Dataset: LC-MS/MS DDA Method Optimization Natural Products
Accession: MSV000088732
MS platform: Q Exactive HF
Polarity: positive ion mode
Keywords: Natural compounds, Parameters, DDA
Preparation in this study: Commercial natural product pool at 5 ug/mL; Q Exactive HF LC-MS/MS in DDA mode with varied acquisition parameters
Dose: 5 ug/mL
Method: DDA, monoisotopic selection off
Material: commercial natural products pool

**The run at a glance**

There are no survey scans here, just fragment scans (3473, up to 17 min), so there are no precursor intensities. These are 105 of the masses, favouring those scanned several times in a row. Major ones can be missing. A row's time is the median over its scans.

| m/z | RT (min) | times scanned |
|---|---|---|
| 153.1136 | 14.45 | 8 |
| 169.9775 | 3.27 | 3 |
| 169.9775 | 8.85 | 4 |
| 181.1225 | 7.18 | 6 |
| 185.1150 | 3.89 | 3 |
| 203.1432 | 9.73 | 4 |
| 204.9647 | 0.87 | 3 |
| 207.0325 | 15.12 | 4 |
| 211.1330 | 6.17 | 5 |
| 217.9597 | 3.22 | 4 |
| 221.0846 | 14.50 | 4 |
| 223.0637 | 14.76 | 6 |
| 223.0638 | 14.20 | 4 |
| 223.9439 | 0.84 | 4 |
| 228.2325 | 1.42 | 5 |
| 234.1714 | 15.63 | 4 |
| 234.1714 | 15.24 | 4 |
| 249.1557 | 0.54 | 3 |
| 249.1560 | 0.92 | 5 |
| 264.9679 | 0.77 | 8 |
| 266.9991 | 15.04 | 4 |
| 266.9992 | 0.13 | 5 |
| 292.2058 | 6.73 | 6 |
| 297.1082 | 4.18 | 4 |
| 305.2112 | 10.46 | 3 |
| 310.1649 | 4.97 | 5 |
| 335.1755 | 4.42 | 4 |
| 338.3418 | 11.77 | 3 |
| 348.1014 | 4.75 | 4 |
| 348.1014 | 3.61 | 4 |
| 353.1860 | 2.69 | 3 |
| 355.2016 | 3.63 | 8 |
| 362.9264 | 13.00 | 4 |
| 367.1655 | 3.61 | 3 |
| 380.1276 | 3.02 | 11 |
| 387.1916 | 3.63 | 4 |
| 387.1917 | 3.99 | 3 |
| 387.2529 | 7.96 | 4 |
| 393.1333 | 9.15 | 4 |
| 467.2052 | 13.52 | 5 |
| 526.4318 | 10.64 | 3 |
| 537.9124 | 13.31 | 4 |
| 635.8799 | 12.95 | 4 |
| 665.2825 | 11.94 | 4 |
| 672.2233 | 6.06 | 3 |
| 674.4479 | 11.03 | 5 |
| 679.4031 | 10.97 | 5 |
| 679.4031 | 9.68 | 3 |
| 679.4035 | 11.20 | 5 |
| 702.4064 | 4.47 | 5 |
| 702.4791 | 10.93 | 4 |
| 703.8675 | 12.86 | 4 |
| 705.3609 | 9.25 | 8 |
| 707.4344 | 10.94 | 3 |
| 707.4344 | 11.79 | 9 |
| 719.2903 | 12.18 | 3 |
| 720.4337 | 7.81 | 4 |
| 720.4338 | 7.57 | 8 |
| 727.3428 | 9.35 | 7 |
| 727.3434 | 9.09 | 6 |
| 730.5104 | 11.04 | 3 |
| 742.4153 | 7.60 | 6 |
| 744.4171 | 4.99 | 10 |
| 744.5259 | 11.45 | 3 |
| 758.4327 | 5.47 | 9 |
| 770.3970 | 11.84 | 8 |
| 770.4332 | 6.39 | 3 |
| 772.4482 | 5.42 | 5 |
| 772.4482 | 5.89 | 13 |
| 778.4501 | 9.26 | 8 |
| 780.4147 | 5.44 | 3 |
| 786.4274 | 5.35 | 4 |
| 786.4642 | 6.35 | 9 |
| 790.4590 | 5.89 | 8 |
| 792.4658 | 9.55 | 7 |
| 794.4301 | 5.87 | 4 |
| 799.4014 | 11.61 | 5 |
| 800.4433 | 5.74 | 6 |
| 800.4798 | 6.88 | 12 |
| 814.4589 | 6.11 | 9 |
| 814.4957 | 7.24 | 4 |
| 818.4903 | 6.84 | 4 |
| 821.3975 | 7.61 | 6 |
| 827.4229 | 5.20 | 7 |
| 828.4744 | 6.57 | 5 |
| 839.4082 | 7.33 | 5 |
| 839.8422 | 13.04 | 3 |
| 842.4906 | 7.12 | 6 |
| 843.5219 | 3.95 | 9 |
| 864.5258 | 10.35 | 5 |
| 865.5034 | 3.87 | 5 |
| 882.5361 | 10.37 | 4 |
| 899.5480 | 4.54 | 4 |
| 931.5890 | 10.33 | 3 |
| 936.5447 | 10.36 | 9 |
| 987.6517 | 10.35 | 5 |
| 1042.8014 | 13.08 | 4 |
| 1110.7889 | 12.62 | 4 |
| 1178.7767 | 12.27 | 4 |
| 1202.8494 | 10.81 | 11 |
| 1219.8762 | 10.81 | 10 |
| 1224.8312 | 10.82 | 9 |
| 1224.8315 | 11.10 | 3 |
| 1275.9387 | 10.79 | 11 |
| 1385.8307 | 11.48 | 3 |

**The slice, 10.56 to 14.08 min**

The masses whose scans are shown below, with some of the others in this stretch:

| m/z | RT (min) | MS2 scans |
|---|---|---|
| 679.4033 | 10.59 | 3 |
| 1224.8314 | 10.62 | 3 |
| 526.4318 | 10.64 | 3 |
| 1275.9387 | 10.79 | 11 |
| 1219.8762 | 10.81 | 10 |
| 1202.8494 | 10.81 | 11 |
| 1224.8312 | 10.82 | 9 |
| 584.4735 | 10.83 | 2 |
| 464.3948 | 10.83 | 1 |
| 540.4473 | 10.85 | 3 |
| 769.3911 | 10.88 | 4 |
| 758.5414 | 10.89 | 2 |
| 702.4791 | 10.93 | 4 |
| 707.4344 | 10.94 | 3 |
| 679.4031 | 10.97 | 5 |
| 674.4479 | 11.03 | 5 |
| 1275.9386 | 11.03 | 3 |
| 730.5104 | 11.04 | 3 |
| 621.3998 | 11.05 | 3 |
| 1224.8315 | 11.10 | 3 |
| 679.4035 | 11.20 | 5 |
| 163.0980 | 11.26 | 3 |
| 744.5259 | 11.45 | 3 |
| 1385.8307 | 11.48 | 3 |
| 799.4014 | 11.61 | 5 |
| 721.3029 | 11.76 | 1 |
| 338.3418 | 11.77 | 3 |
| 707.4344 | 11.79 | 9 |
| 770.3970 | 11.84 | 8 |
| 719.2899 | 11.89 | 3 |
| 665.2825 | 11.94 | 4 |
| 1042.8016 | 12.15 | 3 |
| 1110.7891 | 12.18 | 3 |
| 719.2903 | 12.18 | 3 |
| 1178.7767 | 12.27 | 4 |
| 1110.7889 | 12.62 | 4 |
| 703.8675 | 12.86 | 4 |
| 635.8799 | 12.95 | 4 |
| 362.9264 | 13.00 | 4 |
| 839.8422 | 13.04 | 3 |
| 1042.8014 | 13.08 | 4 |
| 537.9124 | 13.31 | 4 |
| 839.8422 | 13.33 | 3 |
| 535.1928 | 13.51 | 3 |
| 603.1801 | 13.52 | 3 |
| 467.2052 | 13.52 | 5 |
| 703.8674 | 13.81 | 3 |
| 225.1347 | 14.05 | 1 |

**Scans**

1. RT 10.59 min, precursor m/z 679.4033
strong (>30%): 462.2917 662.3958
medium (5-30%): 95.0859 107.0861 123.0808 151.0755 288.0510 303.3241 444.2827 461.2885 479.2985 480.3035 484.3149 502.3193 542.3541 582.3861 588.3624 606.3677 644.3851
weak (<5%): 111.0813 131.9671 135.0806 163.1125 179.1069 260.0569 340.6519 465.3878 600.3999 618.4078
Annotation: The ion is C35H60NaO11+. This scan alone may not settle the call.

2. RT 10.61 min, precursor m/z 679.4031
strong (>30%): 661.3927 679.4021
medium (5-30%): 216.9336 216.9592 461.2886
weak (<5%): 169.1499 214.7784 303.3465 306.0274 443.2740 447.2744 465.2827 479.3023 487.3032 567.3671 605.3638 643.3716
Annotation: Mass differences fit H2O to 661.3927. Ion C35H60NaO11+, likely [M+Na]+ of C35H60O11; structure open. This scan alone may not settle the call.

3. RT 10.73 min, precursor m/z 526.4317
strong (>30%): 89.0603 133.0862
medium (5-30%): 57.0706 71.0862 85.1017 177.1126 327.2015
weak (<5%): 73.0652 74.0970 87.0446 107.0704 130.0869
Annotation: [M+NH4]+ of C27H56O8; a weak lead is CCCCCCCCCCCCCOCCOCCOCCOCCOCCOCCOCCO or something close to it. Likely class: Organooxygen compounds.

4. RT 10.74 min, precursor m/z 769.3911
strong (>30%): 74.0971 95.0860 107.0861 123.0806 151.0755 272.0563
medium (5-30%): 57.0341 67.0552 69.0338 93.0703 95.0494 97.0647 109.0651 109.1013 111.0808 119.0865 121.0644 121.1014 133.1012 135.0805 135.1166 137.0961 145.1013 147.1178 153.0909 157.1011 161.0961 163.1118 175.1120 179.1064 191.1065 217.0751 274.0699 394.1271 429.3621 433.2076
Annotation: Assigned product ions: 272.0563 C14H10NO5+, 151.0755 C9H11O2+, 123.0806 C8H11O+, 107.0861 C8H11+, 95.0860 C7H11+, 74.0971 C4H12N+. Ion C41H57N2O12+, likely [M+H]+ of C41H56N2O12; structure open.
Chance of each structure for C41H56N2O12 [M+H]+:
CCN(CC)C(=O)COc1cc2c(O)c3c(O)c(C)c4c(c13)C(=O)C(C)(OC=CC(OC)C(C)C(O)C(C)C(O)C(C)C(O)C(C)C=CC=C(C)C(=O)N2)O4: 0.29
CCCNCc1c2c(O)c3c(O)c(C)c4c(c3c1O)C(=O)C(C)(OC=CC(OC)C(C)C(OC(C)=O)C(C)C(O)C(C)C(O)C(C)C=CC=C(C)C(=O)N2)O4: 0.07
not listed: 0.64

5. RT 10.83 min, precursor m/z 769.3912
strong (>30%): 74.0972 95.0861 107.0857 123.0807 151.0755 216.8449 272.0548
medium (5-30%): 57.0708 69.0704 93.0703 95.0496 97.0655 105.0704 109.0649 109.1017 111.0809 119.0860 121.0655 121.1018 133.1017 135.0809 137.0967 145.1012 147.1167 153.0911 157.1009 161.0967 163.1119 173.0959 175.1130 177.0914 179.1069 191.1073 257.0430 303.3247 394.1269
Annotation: Ion C41H57N2O12+, likely [M+H]+ of C41H56N2O12; structure open.
Chance of each structure for C41H56N2O12 [M+H]+:
CCN(CC)C(=O)COc1cc2c(O)c3c(O)c(C)c4c(c13)C(=O)C(C)(OC=CC(OC)C(C)C(O)C(C)C(O)C(C)C(O)C(C)C=CC=C(C)C(=O)N2)O4: 0.29
CCCNCc1c2c(O)c3c(O)c(C)c4c(c3c1O)C(=O)C(C)(OC=CC(OC)C(C)C(OC(C)=O)C(C)C(O)C(C)C(O)C(C)C=CC=C(C)C(=O)N2)O4: 0.07
not listed: 0.64

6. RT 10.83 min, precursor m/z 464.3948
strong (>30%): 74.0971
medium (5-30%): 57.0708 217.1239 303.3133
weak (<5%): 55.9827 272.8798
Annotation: Ion formula probably C25H54NO6+. This ion alone may not settle the call.

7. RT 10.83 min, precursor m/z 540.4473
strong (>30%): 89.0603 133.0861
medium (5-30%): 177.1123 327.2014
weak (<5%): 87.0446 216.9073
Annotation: [M+NH4]+ of C28H58O8; a weak lead is CCCCCCCCCCCCCCOCCOCCOCCOCCOCCOCCOCCO or something close to it. Likely class: Organooxygen compounds.

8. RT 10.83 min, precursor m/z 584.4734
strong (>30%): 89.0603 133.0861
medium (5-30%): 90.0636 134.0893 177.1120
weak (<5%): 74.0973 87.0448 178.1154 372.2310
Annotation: Fragments: 177.1120 C8H17O4+, 133.0861 C6H13O3+, 89.0603 C4H9O2+. [M+NH4]+ of C30H62O9; a weak lead is CCCCCCCCCCCCCCOCCOCCOCCOCCOCCOCCOCCOCCO or something close to it. Likely class: Organooxygen compounds.

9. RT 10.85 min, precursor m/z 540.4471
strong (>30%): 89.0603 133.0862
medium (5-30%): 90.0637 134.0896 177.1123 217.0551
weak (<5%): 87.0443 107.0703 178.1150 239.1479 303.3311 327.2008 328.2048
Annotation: Ion C28H62NO8+, likely [M+NH4]+ of C28H58O8; structure open. Likely class: Organooxygen compounds.
Chance of each structure for C28H58O8 [M+NH4]+:
CCCCCCCCCCCCCCOCCOCCOCCOCCOCCOCCOCCO: 0.38
CCCCCCCCCCCCC(C)OCCOCCOCCOCCOCCOCCOCCO (in silico): 0.08
not listed: 0.54

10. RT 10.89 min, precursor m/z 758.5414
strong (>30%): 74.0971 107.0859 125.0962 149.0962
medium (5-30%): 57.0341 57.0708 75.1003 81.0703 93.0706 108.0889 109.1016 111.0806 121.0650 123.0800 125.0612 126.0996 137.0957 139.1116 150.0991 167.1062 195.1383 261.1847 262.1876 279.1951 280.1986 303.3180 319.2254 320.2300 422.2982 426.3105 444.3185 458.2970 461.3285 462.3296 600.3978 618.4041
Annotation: Ion formula probably C41H76NO11+.

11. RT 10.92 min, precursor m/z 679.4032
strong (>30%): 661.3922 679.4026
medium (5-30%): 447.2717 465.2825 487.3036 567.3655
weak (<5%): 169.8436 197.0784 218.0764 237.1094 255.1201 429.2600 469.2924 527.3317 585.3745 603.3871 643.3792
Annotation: Fragments: 661.3922 C35H58NaO10+, 465.2825 C24H42NaO7+, 447.2717 C24H40NaO6+. [M+Na]+ of C35H60O11; a weak lead is Monensin B, COC(C(C)C(=O)O)C(C)C1OC2(CCC(C)(C3CCC(C)(C4OC(C5OC(O)(CO)C(C)CC5C)CC4C)O3)O2)CC(O)C1C or something close to it. Likely class: Fatty Acyls.
Chance of each structure for C35H60O11 [M+Na]+:
Monensin B, COC(C(C)C(=O)O)C(C)C1OC2(CCC(C)(C3CCC(C)(C4OC(C5OC(O)(CO)C(C)CC5C)CC4C)O3)O2)CC(O)C1C: 0.43
not listed: 0.57

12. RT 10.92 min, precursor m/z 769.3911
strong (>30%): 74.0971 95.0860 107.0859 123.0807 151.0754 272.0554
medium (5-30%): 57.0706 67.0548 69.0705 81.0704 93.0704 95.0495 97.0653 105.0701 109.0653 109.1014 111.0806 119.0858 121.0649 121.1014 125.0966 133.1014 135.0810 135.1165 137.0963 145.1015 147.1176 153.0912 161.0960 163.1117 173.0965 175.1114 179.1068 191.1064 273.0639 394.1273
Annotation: Fragment formulas: 272.0554 C14H10NO5+, 151.0754 C9H11O2+, 123.0807 C8H11O+, 107.0859 C8H11+, 95.0860 C7H11+, 74.0971 C4H12N+. Ion C41H57N2O12+, likely [M+H]+ of C41H56N2O12; structure open.
Chance of each structure for C41H56N2O12 [M+H]+:
CCN(CC)C(=O)COc1cc2c(O)c3c(O)c(C)c4c(c13)C(=O)C(C)(OC=CC(OC)C(C)C(O)C(C)C(O)C(C)C(O)C(C)C=CC=C(C)C(=O)N2)O4: 0.29
CCCNCc1c2c(O)c3c(O)c(C)c4c(c3c1O)C(=O)C(C)(OC=CC(OC)C(C)C(OC(C)=O)C(C)C(O)C(C)C(O)C(C)C=CC=C(C)C(=O)N2)O4: 0.07
not listed: 0.64

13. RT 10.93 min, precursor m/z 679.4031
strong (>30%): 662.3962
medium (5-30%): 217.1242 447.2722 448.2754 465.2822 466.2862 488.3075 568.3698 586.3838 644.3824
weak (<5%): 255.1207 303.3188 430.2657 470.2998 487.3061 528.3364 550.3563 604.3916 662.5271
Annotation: The ion is C35H60NaO11+. This scan alone may not settle the call.

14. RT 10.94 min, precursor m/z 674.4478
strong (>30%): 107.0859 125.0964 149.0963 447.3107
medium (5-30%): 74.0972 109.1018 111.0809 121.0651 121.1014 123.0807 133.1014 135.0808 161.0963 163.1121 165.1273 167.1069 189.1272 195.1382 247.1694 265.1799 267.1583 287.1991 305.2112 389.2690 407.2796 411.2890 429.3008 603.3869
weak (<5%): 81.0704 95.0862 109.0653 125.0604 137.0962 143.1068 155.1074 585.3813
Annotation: Comes out with scan 11, and the two masses fit one molecule, C35H60O11, as [M+Na]+ there and [M+NH4]+ here. [M+NH4]+ of C35H60O11; a weak lead is Monensin B, COC(C(C)C(=O)O)C(C)C1OC2(CCC(C)(C3CCC(C)(C4OC(C5OC(O)(CO)C(C)CC5C)CC4C)O3)O2)CC(O)C1C or something close to it.
Chance of each structure for C35H60O11 [M+NH4]+:
Monensin B, COC(C(C)C(=O)O)C(C)C1OC2(CCC(C)(C3CCC(C)(C4OC(C5OC(O)(CO)C(C)CC5C)CC4C)O3)O2)CC(O)C1C: 0.42
CCC1(C2OC(C3OC(O)(CO)C(C)CC3C)CC2C)CCC(C2(C)CCC3(CC(O)C(C)C(C(C)C(O)C(C)C(=O)O)O3)O2)O1: 0.05
not listed: 0.53

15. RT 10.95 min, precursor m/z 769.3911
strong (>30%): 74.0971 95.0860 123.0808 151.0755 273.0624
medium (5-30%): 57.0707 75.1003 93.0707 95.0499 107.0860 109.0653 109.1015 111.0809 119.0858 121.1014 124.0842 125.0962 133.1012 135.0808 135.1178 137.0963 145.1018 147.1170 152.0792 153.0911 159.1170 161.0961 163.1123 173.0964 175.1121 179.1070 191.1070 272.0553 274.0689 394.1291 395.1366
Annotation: Peaks explained: 151.0755 C9H11O2+, 123.0808 C8H11O+, 109.0653 C7H9O+, 107.0860 C8H11+, 95.0860 C7H11+, 74.0971 C4H12N+. Ion C41H57N2O12+, likely [M+H]+ of C41H56N2O12; structure open.
Chance of each structure for C41H56N2O12 [M+H]+:
CCN(CC)C(=O)COc1cc2c(O)c3c(O)c(C)c4c(c13)C(=O)C(C)(OC=CC(OC)C(C)C(O)C(C)C(O)C(C)C(O)C(C)C=CC=C(C)C(=O)N2)O4: 0.29
CCCNCc1c2c(O)c3c(O)c(C)c4c(c3c1O)C(=O)C(C)(OC=CC(OC)C(C)C(OC(C)=O)C(C)C(O)C(C)C(O)C(C)C=CC=C(C)C(=O)N2)O4: 0.07
not listed: 0.64

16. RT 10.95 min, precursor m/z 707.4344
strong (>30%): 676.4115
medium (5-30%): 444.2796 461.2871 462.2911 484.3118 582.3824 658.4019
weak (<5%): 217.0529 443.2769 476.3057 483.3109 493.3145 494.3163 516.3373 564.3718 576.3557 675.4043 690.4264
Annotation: The ion is C37H64NaO11+. This scan alone may not settle the call.

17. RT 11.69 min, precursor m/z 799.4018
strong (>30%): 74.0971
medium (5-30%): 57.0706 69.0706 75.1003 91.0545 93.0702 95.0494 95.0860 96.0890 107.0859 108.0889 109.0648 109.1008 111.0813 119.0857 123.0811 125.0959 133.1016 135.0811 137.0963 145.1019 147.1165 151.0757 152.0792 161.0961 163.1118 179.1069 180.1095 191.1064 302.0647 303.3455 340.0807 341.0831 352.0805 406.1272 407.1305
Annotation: Ion formula probably C42H59N2O13+.

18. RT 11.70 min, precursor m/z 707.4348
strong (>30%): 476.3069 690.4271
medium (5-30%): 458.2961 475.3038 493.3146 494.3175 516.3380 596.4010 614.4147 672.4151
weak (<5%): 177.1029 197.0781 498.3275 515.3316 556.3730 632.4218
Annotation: The ion is C37H64NaO11+. This scan alone may not settle the call.

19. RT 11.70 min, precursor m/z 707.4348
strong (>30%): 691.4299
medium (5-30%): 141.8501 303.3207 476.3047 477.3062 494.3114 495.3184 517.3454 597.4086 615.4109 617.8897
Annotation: The ion is C37H64NaO11+. This scan alone may not settle the call. Some main peaks are unassigned, so the spectrum may be mixed.

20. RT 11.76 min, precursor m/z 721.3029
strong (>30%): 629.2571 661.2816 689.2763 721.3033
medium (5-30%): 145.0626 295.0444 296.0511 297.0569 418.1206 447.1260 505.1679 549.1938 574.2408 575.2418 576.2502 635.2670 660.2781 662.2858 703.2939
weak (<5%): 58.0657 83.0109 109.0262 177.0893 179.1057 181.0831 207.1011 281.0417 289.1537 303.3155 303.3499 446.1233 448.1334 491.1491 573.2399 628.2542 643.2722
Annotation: Mass differences fit H2O to 703.2939, CH4O to 689.2763, C2H4O2 to 661.2816.

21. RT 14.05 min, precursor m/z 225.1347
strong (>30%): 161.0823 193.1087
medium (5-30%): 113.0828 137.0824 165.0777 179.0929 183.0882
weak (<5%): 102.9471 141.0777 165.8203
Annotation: The ion is C10H17N4O2+.

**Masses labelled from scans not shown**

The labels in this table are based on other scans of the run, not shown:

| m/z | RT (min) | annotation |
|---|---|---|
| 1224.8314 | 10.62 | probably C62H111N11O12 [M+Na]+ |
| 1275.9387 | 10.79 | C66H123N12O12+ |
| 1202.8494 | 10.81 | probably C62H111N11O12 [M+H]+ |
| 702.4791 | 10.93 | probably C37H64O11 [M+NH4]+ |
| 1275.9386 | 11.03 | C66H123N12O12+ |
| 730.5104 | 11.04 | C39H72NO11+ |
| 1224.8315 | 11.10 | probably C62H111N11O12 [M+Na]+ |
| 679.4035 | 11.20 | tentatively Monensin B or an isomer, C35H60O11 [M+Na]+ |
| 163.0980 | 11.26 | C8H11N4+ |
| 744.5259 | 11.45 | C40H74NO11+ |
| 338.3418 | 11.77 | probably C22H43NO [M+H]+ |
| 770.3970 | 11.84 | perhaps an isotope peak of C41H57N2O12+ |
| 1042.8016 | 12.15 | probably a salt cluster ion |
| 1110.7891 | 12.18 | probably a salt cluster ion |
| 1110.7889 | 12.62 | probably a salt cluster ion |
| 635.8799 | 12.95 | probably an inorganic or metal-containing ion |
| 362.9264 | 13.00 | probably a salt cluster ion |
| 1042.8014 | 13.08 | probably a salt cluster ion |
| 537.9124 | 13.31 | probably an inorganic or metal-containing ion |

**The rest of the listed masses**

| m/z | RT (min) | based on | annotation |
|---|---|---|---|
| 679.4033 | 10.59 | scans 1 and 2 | probably C35H60O11 [M+Na]+ |
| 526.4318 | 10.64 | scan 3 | tentatively CCCCCCCCCCCCCOCCOCCOCCOCCOCCOCCOCCO or an isomer, C27H56O8 [M+NH4]+, usually a lab contaminant |
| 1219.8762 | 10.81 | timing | probably [M+NH4]+ of the molecule that gives 1202.8494 (C62H111N11O12) |
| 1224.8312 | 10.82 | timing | probably [M+Na]+ of the molecule that gives 1202.8494 (C62H111N11O12) |
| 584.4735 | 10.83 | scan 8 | tentatively CCCCCCCCCCCCCCOCCOCCOCCOCCOCCOCCOCCOCCO or an isomer, C30H62O9 [M+NH4]+, usually a lab contaminant |
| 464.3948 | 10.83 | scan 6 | tentatively C25H54NO6+ |
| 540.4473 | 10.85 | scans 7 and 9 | tentatively CCCCCCCCCCCCCCOCCOCCOCCOCCOCCOCCOCCO or an isomer, C28H58O8 [M+NH4]+, usually a lab contaminant |
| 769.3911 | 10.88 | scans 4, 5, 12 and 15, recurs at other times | probably C41H56N2O12 [M+H]+ (perhaps background, or a peak's tail) |
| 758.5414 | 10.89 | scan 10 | tentatively C41H76NO11+ |
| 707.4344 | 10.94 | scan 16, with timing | probably [M+Na]+ of the molecule that gives 702.4791 (C37H64O11) |
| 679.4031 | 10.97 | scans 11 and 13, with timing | probably [M+Na]+ of the molecule that gives 674.4479 (tentatively Monensin B or an isomer) |
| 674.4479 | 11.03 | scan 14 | tentatively Monensin B or an isomer, C35H60O11 [M+NH4]+ |
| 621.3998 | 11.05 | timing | probably [M+H-2H2O]+ of the molecule that gives 674.4479 (tentatively Monensin B or an isomer) |
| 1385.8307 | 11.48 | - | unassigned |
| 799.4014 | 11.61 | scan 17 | tentatively C42H59N2O13+ |
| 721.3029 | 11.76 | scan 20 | unassigned |
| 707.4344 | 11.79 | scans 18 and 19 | probably C37H64NaO11+ |
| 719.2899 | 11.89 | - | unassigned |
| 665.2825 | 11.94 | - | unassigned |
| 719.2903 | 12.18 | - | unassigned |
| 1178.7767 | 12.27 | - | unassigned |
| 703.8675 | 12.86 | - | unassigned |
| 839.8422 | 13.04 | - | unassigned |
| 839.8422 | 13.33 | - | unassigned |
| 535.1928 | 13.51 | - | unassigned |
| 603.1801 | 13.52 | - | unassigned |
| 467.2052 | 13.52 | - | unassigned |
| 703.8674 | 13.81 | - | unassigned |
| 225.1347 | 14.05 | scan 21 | C10H17N4O2+ |

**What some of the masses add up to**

- At 10.81 min, 3 masses probably come from one molecule, C62H111N11O12: 1202.8494 [M+H]+, 1224.8312 [M+Na]+ and 1219.8762 [M+NH4]+.
- At 10.93 min, 2 masses probably come from one molecule, C37H64O11: 702.4791 [M+NH4]+ and 707.4344 [M+Na]+.
- At 11.03 min, 3 masses probably come from one molecule, tentatively Monensin B or an isomer (C35H60O11): 674.4479 [M+NH4]+, 679.4031 [M+Na]+ and 621.3998 [M+H-2H2O]+.